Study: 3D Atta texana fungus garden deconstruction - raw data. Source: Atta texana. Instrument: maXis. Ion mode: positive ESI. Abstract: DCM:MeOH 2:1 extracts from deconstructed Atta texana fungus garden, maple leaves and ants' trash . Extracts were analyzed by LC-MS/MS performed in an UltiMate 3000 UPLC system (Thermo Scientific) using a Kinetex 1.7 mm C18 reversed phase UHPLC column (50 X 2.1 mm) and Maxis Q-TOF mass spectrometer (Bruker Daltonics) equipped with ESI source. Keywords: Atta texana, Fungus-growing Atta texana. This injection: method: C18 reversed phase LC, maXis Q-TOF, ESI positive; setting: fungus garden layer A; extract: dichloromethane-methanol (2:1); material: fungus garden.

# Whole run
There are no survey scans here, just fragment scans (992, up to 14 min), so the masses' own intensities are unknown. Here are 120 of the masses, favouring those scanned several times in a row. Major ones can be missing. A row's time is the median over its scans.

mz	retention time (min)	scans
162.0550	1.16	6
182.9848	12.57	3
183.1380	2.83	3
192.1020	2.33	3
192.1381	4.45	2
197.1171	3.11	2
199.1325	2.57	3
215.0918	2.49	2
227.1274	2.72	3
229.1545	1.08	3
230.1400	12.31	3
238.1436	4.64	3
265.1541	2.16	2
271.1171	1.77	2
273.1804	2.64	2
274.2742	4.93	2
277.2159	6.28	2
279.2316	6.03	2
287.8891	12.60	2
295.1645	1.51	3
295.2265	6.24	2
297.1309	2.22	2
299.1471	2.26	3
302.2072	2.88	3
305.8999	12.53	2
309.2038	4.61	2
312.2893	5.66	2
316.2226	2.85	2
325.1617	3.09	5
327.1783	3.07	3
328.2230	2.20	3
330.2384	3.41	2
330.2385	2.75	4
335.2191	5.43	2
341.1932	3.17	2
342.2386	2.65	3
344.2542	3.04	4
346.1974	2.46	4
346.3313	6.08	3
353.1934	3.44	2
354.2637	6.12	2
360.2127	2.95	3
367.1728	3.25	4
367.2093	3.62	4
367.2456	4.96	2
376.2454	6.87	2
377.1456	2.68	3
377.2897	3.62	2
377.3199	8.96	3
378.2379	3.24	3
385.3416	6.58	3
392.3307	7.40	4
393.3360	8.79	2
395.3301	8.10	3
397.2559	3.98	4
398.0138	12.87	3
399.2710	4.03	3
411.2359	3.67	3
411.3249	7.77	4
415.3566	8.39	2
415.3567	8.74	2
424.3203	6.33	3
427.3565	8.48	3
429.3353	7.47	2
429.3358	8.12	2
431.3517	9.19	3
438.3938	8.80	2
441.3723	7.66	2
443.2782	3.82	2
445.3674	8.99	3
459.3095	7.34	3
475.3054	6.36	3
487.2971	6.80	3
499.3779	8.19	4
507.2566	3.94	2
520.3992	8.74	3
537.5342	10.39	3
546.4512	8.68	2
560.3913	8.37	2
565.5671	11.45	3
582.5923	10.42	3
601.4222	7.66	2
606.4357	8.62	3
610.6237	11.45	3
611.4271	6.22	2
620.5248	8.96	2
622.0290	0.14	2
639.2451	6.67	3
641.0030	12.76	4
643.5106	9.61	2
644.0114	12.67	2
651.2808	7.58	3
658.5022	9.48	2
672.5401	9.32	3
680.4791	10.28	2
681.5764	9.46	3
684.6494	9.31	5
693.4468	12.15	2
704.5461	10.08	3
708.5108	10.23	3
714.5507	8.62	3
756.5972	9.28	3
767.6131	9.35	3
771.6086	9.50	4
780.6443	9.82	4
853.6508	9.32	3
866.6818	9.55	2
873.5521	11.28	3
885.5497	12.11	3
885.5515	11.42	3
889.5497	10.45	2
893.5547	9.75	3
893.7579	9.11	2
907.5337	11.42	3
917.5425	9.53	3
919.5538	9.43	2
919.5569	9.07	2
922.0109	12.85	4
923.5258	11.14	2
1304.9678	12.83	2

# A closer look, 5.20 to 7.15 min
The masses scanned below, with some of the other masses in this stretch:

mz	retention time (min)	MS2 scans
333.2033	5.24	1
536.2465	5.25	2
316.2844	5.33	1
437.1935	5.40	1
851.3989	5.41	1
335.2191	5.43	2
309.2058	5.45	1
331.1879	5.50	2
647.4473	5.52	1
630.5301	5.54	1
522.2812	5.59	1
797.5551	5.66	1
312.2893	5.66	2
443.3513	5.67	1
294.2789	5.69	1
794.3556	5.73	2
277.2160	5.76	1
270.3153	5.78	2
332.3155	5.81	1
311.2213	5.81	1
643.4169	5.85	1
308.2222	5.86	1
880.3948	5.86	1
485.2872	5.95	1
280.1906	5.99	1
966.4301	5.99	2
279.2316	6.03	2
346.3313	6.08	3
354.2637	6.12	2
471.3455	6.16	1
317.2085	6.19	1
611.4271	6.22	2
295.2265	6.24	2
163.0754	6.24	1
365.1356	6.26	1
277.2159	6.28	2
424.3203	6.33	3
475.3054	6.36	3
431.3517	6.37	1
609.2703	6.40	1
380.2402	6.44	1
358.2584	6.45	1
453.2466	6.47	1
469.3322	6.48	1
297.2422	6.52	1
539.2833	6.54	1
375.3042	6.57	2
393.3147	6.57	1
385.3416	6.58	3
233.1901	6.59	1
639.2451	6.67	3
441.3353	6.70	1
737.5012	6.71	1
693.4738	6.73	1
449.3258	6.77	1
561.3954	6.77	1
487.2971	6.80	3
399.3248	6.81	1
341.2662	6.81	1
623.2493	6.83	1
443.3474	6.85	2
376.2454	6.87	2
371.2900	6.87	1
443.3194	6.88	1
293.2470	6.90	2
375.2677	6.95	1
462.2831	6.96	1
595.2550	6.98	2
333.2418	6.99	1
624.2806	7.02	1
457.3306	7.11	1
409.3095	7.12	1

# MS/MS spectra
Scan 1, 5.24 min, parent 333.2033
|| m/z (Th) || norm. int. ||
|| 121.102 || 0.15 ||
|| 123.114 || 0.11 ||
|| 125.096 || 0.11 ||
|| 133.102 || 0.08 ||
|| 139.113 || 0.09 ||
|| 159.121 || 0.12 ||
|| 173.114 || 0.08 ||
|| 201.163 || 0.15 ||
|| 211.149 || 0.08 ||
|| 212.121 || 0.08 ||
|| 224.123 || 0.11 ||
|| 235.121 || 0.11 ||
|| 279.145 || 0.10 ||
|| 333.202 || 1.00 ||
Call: Best ion formula, uncertain: C18H30NaO4+. This scan alone may not settle the call.

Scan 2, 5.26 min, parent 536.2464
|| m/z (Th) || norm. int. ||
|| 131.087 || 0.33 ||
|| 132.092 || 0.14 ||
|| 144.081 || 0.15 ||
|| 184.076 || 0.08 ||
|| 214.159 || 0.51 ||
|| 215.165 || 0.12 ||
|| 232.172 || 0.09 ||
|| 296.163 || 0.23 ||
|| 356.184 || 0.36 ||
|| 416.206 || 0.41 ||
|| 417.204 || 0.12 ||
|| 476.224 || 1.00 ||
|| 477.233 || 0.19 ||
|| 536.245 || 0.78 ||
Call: Mass differences fit C6H12O6 to 356.184. By mass alone: 144.081 C10H10N+. No formula scored well. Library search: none.

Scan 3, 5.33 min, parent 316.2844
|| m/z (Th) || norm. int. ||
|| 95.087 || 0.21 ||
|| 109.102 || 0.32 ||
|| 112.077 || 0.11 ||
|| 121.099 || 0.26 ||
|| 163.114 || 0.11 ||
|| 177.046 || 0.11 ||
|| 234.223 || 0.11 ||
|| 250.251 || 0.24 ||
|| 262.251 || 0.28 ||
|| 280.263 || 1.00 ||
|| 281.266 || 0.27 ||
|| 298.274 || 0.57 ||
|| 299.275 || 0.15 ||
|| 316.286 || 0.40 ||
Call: Ion formula C18H38NO3+; adduct and structure open. (p = 0.98).
Assigned peaks:
109.102 = C8H13+
234.223 = C16H28N+
280.263 = C18H34NO+ (loss of 2 H2O)
298.274 = C18H36NO2+ (loss of H2O)
316.286 = precursor
Structure candidates for C18H37NO3 [M+H]+, most likely first:
Prosopine, CC(O)CCCCCCCCCCC1CCC(O)C(CO)N1: 0.10
something else: 0.90

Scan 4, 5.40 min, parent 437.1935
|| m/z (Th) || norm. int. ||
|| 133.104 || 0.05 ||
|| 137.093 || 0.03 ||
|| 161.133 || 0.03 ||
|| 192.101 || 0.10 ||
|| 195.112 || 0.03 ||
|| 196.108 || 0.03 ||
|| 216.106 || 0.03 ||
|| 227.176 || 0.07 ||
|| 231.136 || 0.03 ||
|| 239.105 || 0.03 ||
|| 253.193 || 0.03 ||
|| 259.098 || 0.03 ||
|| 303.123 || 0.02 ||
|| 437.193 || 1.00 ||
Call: Best ion formula, uncertain: C24H30NaO6+. This scan alone may not settle the call.

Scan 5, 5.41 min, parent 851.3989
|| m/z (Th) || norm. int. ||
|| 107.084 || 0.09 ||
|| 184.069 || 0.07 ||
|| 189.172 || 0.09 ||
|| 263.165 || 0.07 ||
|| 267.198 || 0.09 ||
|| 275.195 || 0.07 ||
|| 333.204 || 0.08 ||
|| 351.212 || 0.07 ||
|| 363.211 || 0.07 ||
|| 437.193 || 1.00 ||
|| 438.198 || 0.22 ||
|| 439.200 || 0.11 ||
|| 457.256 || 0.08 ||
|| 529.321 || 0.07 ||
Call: Tentatively Eplerenone, COC(=O)C1CC2=CC(=O)CCC2(C)C23OC2CC2(C)C(CCC24CCC(=O)O4)C13 or a related isomer (C24H30O6, [2M+Na]+). Another ion of the same compound would help confirm this. (p = 0.54).
Assigned peaks:
263.165 = C16H23O3+
351.212 = C27H27+
363.211 = C28H27+
437.193 = C24H30NaO6+
457.256 = C25H38NaO6+
529.321 = C24H49O12+

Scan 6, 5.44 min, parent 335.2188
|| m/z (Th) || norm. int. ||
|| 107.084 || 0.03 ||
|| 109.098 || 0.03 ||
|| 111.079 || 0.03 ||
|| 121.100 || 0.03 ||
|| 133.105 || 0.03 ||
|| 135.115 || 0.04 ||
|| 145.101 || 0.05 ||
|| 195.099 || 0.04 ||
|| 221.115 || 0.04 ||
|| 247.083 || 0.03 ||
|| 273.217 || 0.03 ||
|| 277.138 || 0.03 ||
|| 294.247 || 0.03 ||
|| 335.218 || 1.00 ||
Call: Best ion formula, uncertain: C18H32NaO4+.

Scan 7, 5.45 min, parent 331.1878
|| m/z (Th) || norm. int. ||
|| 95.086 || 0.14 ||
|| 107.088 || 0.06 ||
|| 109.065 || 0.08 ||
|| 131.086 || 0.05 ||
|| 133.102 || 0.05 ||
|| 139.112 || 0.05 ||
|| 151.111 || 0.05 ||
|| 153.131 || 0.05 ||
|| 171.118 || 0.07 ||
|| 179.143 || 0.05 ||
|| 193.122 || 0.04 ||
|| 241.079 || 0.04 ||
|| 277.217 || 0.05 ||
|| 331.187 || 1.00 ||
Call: Best ion formula, uncertain: C18H28NaO4+. (p = 0.82).
Assigned peaks:
95.086 = C7H11+
109.065 = C7H9O+
131.086 = C10H11+
133.102 = C10H13+
139.112 = C9H15O+
151.111 = C10H15O+
171.118 = C13H15+
179.143 = C12H19O+
193.122 = C12H17O2+
331.187 = precursor

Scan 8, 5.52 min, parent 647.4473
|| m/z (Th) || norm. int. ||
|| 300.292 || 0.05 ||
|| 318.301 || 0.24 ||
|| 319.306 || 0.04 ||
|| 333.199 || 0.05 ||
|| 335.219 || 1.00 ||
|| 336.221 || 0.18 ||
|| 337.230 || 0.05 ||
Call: Ion formula C36H64NaO8+; adduct and structure open. This scan alone may not settle the call. (p = 0.95).
Assigned peaks:
335.219 = C18H32NaO4+

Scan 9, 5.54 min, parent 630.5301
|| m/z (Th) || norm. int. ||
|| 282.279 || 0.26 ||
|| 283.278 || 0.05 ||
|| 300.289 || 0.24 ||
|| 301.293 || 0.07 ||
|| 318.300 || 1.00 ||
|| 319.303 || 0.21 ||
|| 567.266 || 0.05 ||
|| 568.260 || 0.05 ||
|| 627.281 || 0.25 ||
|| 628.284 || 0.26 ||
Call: A weak lead: Cer 36:1;O6, C36H71NO7, [M+H]+. (p = 0.79).
Assigned peaks:
282.279 = C18H36NO+
300.289 = C18H38NO2+
318.300 = C18H40NO3+

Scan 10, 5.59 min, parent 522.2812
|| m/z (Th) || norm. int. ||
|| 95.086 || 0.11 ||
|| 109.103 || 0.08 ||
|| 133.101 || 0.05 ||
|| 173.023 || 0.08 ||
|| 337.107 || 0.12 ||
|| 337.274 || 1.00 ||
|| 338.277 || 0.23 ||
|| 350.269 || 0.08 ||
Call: Ion formula C24H45NO9P+; adduct and structure open. (p = 0.99). Likely class: Glycerophospholipids.
Assigned peaks:
95.086 = C7H11+
133.101 = C10H13+
337.274 = C21H37O3+
350.269 = C21H36NO3+

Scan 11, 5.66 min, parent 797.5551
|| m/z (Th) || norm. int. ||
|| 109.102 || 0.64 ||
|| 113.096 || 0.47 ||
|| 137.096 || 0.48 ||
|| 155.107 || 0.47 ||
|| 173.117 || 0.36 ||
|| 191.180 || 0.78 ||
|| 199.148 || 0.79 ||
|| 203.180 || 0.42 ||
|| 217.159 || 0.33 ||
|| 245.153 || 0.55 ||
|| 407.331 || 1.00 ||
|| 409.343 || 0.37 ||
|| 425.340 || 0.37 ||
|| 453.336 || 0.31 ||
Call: By mass alone: 109.102 C8H13+. No formula scored well. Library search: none.

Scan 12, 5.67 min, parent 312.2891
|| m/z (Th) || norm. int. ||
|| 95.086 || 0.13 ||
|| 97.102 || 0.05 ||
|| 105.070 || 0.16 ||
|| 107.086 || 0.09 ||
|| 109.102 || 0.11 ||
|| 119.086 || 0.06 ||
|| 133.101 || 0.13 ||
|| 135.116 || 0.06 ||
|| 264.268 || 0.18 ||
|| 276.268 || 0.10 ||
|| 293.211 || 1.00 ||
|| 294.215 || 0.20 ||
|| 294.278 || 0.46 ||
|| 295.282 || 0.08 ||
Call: Ion formula C19H38NO2+; adduct and structure open. Much of the strong signal is not assigned to this ion.

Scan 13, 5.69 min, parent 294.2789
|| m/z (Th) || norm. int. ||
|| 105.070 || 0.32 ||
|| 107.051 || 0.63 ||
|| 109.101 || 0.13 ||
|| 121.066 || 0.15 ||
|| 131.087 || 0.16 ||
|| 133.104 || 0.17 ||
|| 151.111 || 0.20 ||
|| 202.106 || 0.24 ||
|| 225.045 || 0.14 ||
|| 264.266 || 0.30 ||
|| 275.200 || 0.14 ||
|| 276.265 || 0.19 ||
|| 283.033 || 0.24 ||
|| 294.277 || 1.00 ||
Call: Best ion formula, uncertain: C19H36NO+.

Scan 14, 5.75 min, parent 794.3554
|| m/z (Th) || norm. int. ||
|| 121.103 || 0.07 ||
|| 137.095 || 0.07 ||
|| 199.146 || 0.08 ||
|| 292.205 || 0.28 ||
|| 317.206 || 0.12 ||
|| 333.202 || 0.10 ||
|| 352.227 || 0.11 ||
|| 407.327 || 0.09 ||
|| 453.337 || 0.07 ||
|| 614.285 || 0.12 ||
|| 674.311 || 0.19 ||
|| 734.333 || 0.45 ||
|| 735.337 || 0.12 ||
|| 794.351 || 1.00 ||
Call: Mass differences fit C2H4O2 to 734.333. No formula scored well. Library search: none.

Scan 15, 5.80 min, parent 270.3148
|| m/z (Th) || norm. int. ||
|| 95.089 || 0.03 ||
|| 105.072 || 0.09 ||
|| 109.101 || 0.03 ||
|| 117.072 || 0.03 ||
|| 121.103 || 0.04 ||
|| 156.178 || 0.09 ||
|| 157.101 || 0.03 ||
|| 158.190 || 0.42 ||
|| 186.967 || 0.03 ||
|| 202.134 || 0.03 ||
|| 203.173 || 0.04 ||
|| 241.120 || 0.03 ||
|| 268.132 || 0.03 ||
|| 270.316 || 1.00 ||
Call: Ion formula C18H40N+; adduct and structure open. (p = 0.93). Likely class: Organonitrogen compounds.
Assigned peaks:
158.190 = C10H24N+
270.316 = precursor

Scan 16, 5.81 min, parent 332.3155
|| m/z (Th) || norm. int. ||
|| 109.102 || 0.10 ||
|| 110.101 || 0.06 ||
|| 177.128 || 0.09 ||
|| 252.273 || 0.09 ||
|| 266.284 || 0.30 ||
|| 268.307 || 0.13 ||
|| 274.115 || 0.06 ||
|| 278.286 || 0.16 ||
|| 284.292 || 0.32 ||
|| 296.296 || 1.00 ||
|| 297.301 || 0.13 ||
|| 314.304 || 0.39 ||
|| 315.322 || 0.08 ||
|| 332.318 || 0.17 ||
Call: Likely formula C19H41NO3 ([M+H]+, ion C19H42NO3+). (p = 0.71).
Assigned peaks:
109.102 = C8H13+
266.284 = C18H36N+
296.296 = C19H38NO+ (loss of 2 H2O)
314.304 = C19H40NO2+ (loss of H2O)
332.318 = precursor

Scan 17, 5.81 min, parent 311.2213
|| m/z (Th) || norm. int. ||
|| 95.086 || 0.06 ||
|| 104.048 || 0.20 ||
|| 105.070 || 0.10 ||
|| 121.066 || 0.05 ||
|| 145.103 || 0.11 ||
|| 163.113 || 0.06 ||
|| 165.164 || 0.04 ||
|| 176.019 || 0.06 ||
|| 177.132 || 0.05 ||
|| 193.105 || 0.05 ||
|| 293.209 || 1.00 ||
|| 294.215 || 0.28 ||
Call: Likely formula C18H30O4 ([M+H]+, ion C18H31O4+).

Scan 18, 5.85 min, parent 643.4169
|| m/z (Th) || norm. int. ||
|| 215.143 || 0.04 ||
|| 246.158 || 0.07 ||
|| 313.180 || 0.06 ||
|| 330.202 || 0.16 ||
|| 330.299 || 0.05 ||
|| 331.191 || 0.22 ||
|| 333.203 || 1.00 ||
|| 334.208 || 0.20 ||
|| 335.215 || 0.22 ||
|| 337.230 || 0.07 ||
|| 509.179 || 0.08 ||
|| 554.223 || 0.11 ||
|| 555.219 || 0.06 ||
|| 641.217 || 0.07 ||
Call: Appears at about the same time as scan 17, and together they fit one molecule, C18H30O4, as [M+H]+ there and [2M+Na]+ here. That would make the ion C36H60NaO8+.
Assigned peaks:
215.143 = C15H19O+
313.180 = C20H25O3+
331.191 = C20H27O4+
333.203 = C18H30NaO4+

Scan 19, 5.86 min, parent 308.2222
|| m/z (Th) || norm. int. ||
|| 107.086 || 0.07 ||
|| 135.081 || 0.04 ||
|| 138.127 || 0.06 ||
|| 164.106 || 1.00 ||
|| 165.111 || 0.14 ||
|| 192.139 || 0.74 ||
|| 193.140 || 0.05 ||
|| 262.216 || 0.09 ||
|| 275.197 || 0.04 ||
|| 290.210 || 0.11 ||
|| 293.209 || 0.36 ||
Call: Best ion formula, uncertain: C18H30NO3+. This scan alone may not settle the call.

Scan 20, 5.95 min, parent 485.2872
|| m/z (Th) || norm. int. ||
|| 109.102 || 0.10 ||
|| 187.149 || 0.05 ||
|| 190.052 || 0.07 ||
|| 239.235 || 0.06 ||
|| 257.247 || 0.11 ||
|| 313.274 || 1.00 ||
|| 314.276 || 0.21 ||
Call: Probably LPG 16:0, C22H45O9P, as [M+H]+. (p = 0.75).
Assigned peaks:
109.102 = C8H13+
257.247 = C16H33O2+
313.274 = C19H37O3+

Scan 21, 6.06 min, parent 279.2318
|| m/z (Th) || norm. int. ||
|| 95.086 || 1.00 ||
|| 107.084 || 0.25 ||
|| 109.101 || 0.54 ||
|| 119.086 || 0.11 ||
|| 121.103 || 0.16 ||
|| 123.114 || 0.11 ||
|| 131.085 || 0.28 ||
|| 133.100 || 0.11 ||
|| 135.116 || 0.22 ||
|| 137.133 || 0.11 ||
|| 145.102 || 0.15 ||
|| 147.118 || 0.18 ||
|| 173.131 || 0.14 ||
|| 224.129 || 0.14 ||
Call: A weak lead: FA 18:3, C18H30O2, [M+H]+. (p = 0.53).
Assigned peaks:
95.086 = C7H11+
109.101 = C8H13+
119.086 = C9H11+
131.085 = C10H11+
135.116 = C10H15+
137.133 = C10H17+
145.102 = C11H13+

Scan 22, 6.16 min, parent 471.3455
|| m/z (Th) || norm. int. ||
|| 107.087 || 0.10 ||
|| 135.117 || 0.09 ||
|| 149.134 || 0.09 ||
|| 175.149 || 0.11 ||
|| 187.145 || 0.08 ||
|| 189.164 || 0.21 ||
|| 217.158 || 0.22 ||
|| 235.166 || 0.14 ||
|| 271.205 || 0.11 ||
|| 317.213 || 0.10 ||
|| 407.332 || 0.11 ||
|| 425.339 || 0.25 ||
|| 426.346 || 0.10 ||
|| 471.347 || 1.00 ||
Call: Ion formula C30H47O4+; adduct and structure open. This scan alone may not settle the call.

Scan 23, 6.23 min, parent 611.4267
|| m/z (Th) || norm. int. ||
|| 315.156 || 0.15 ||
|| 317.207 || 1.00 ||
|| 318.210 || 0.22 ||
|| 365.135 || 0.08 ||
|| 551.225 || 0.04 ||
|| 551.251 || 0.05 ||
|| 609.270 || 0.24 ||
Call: Best ion formula, uncertain: C36H60NaO6+. (p = 0.72).
Assigned peaks:
315.156 = C17H24NaO4+
317.207 = C18H30NaO3+

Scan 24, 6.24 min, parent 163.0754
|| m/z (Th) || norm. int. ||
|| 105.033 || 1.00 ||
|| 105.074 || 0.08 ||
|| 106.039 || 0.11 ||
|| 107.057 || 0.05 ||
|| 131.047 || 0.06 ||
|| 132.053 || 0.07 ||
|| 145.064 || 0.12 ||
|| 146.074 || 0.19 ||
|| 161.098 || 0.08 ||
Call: Likely formula C10H10O2 ([M+H]+, ion C10H11O2+). This scan alone may not settle the call. (p = 0.90).
Assigned peaks:
105.033 = C7H5O+ (loss of C3H6O)
145.064 = C10H9O+ (loss of H2O)
Structure candidates for C10H10O2 [M+H]+, most likely first:
Benzoylacetone, CC(=O)CC(=O)c1ccccc1: 0.44
[6-(2-methoxyethenyl)cyclohexa-2,4-dien-1-ylidene]methanone, COC=CC1C=CC=CC1=C=O: 0.09
Allyl benzoate, C=CCOC(=O)c1ccccc1: 0.06
something else: 0.41

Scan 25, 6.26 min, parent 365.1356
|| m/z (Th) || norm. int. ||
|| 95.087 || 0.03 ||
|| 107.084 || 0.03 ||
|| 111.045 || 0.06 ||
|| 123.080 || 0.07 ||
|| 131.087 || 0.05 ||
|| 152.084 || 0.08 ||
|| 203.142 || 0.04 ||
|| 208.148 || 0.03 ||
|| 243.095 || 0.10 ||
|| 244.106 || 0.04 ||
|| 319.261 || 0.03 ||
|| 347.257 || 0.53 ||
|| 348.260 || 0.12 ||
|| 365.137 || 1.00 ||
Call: Best ion formula, uncertain: C20H22NaO5+. This scan alone may not settle the call.

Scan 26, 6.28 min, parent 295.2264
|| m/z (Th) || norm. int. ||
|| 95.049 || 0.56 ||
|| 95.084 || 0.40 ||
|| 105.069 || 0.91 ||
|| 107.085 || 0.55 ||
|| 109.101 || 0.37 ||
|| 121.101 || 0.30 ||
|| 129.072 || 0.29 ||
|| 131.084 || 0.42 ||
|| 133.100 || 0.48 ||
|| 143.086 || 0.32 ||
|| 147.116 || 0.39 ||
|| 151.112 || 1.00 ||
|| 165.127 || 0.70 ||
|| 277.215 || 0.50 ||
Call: A weak lead: FA 18:3;O, C18H30O3, [M+H]+. (p = 0.67).
Assigned peaks:
95.049 = C6H7O+
105.069 = C8H9+
107.085 = C8H11+
109.101 = C8H13+
121.101 = C9H13+
143.086 = C11H11+
147.116 = C11H15+
151.112 = C10H15O+
165.127 = C11H17O+
277.215 = C18H29O2+ (loss of H2O)

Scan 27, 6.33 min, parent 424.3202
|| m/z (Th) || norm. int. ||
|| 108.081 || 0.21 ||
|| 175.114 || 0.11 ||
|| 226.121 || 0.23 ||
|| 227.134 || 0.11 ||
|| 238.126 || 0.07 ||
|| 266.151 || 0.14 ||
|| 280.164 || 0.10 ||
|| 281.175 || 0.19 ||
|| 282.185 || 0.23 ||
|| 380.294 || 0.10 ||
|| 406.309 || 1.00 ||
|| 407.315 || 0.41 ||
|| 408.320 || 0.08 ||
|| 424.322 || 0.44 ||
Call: Best ion formula, uncertain: C28H42NO2+. This scan alone may not settle the call. (p = 0.86).
Assigned peaks:
108.081 = C7H10N+
282.185 = C19H24NO+
380.294 = C26H38NO+ (loss of C2H4O)
406.309 = C28H40NO+ (loss of H2O)
424.322 = precursor

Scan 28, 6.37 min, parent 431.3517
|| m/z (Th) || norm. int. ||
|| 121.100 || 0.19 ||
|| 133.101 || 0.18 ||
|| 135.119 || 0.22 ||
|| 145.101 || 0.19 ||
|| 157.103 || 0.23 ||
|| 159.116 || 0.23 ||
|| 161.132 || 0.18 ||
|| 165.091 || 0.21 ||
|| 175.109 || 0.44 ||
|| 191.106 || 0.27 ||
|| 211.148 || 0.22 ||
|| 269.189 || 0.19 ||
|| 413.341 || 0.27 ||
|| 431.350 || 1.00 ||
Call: Ion formula C28H47O3+; adduct and structure open.

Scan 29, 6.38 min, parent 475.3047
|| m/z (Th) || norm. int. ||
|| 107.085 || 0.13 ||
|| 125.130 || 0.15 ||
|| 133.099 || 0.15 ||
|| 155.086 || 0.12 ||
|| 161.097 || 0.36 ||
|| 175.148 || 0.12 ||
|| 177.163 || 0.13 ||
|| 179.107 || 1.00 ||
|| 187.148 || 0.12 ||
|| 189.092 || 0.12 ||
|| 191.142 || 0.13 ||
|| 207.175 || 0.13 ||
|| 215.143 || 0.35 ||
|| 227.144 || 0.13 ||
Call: Likely formula C28H42O6 ([M+H]+, ion C28H43O6+). (p = 0.89).
Assigned peaks:
107.085 = C8H11+
155.086 = C12H11+
161.097 = C11H13O+
175.148 = C13H19+
179.107 = C11H15O2+
187.148 = C14H19+
189.092 = C12H13O2+
191.142 = C13H19O+
207.175 = C14H23O+
215.143 = C15H19O+
227.144 = C16H19O+
Structure candidates for C28H42O6 [M+H]+, most likely first:
Ambruticin, CCC1OC(C(C)=CC(C)C=CC2C(C)C2C=CC2OC(CC(=O)O)CC(O)C2O)CC=C1C: 0.47
something else: 0.53

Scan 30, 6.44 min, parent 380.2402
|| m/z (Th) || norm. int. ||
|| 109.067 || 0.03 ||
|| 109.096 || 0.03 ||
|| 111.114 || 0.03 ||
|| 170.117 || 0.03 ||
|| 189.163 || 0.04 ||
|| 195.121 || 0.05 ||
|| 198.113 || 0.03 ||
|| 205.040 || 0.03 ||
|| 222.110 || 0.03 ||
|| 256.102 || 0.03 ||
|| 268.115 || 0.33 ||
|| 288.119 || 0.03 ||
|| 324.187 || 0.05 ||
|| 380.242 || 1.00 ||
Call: Best ion formula, uncertain: C19H35NNaO5+. This scan alone may not settle the call. (p = 0.78).
Assigned peaks:
170.117 = C9H16NO2+
198.113 = C10H16NO3+
222.110 = C10H17NNaO3+
268.115 = C11H19NNaO5+
380.242 = precursor

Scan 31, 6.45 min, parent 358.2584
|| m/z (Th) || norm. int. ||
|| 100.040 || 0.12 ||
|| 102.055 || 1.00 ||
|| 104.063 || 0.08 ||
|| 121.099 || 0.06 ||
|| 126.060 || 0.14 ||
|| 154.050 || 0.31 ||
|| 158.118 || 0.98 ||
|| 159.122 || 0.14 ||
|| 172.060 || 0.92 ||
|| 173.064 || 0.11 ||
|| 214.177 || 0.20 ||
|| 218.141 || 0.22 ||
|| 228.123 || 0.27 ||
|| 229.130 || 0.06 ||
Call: Best ion formula, uncertain: C19H36NO5+. This scan alone may not settle the call. (p = 0.90).
Assigned peaks:
100.040 = C4H6NO2+
102.055 = C4H8NO2+
154.050 = C7H8NO3+
158.118 = C8H16NO2+
172.060 = C7H10NO4+
228.123 = C11H18NO4+

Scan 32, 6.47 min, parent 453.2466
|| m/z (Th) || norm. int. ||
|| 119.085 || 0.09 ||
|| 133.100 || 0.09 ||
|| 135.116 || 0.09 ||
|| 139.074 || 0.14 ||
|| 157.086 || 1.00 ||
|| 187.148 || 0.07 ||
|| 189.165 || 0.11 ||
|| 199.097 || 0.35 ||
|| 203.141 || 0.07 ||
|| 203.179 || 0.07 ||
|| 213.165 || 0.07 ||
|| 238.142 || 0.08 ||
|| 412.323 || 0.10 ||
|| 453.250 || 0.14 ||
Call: Likely formula C22H38O8 ([M+Na]+, ion C22H38NaO8+). This scan alone may not settle the call. (p = 0.77).
Assigned peaks:
119.085 = C9H11+
135.116 = C10H15+
157.086 = C8H13O3+
187.148 = C14H19+
189.165 = C14H21+
199.097 = C10H15O4+
203.141 = C12H20NaO+
203.179 = C15H23+
453.250 = precursor

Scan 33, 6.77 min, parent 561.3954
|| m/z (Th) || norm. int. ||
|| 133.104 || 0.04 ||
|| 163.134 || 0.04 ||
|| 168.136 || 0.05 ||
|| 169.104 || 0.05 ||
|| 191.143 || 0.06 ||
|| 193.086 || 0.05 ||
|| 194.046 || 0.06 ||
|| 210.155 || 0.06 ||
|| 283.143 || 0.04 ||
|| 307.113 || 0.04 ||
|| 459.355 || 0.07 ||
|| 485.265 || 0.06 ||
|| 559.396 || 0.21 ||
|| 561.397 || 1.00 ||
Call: By mass alone: 163.134 C8H19O3+. No formula scored well. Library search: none.

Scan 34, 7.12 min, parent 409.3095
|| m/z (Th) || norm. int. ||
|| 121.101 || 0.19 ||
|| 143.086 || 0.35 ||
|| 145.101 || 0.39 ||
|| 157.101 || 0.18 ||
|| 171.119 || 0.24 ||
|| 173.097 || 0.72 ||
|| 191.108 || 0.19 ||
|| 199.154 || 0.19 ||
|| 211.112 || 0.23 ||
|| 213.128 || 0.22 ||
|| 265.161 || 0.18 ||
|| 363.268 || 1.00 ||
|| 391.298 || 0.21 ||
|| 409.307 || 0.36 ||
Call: Ion formula C28H41O2+; adduct and structure open. (p = 0.90).
Assigned peaks:
121.101 = C9H13+
143.086 = C11H11+
145.101 = C11H13+
157.101 = C12H13+
173.097 = C12H13O+
211.112 = C15H15O+
213.128 = C15H17O+
363.268 = C26H35O+ (loss of C2H6O)
391.298 = C28H39O+ (loss of H2O)
409.307 = precursor
Structure candidates for C28H40O2 [M+H]+, most likely first:
Ganodermaside B, CC(C)C(C)C=CC(C)C1CC(O)C2=C3C=CC4=CC(=O)CCC4(C)C3CCC21C: 0.15
CC(C)C(C)C=CC(C)C1CCC2=C3C=CC4=CC(=O)CCC4(C)C3(O)CCC21C: 0.04
something else: 0.81

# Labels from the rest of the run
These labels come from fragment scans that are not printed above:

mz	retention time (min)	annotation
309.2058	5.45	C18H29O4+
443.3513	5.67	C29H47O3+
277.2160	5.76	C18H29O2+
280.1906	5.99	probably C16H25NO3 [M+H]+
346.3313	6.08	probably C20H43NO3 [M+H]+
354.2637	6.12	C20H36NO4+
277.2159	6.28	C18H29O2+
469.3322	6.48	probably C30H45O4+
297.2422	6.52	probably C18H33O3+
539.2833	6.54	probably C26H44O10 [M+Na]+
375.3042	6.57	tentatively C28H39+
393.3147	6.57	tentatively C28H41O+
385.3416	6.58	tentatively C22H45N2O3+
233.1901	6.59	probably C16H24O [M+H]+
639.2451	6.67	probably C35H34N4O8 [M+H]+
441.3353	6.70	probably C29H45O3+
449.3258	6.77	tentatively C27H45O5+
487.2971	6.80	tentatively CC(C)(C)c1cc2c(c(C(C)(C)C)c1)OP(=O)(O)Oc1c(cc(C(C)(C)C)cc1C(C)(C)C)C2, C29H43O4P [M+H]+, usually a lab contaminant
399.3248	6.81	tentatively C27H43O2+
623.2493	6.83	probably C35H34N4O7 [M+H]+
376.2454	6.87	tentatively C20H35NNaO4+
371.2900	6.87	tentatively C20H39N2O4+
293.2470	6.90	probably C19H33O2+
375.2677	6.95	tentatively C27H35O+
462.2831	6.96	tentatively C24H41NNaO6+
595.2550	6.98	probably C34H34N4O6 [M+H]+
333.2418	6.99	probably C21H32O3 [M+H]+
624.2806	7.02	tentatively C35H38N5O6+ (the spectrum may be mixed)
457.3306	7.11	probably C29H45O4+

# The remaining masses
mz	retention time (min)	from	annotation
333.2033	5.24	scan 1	tentatively C18H30NaO4+
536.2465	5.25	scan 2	not assigned
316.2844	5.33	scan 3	C18H38NO3+
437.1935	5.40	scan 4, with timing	probably [M+Na]+ of the molecule that gives 851.3989 (tentatively Eplerenone or an isomer)
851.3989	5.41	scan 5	tentatively Eplerenone or an isomer, C24H30O6 [2M+Na]+
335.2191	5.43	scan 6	tentatively C18H32NaO4+
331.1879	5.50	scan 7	tentatively C18H28NaO4+
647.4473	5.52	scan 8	probably C36H64NaO8+
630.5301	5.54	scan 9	tentatively Cer 36:1;O6, C36H71NO7 [M+H]+
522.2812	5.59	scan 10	C24H45NO9P+
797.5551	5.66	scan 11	not assigned
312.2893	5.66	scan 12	probably C19H38NO2+ (the spectrum may be mixed)
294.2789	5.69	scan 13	tentatively C19H36NO+
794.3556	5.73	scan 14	not assigned
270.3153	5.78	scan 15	C18H40N+
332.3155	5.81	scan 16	probably C19H41NO3 [M+H]+
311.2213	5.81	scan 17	probably C18H30O4 [M+H]+
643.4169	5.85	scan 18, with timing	probably [2M+Na]+ of the molecule that gives 311.2213 (C18H30O4)
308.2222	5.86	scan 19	tentatively C18H30NO3+
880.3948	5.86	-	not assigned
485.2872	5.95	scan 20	likely LPG 16:0, C22H45O9P [M+H]+
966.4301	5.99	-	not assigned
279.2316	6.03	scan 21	tentatively FA 18:3, C18H30O2 [M+H]+
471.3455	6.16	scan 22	probably C30H47O4+
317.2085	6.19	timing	probably [M+Na]+ of the molecule that gives 295.2265 (tentatively FA 18:3;O)
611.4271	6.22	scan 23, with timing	probably [2M+Na]+ of the molecule that gives 295.2265 (tentatively FA 18:3;O)
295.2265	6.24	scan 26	tentatively FA 18:3;O, C18H30O3 [M+H]+
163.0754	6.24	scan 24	probably C10H10O2 [M+H]+
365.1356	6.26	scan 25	tentatively C20H22NaO5+
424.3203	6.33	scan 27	tentatively C28H42NO2+
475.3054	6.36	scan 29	probably C28H42O6 [M+H]+
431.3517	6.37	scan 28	probably C28H47O3+
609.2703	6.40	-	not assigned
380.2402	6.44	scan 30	tentatively C19H35NNaO5+
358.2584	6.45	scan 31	tentatively C19H36NO5+
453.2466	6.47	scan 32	probably C22H38O8 [M+Na]+
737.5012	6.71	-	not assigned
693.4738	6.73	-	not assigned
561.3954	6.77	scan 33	not assigned
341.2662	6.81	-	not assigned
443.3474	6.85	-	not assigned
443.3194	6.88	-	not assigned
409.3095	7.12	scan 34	C28H41O2+

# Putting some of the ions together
- At 5.41 min, 2 masses probably come from one molecule, tentatively Eplerenone or an isomer (C24H30O6): 851.3989 [2M+Na]+ and 437.1935 [M+Na]+.
- At 5.81 min, 2 masses probably come from one molecule, C18H30O4: 311.2213 [M+H]+ and 643.4169 [2M+Na]+.
- At 6.24 min, 3 masses probably come from one molecule, tentatively FA 18:3;O (C18H30O3): 295.2265 [M+H]+, 317.2085 [M+Na]+ and 611.4271 [2M+Na]+.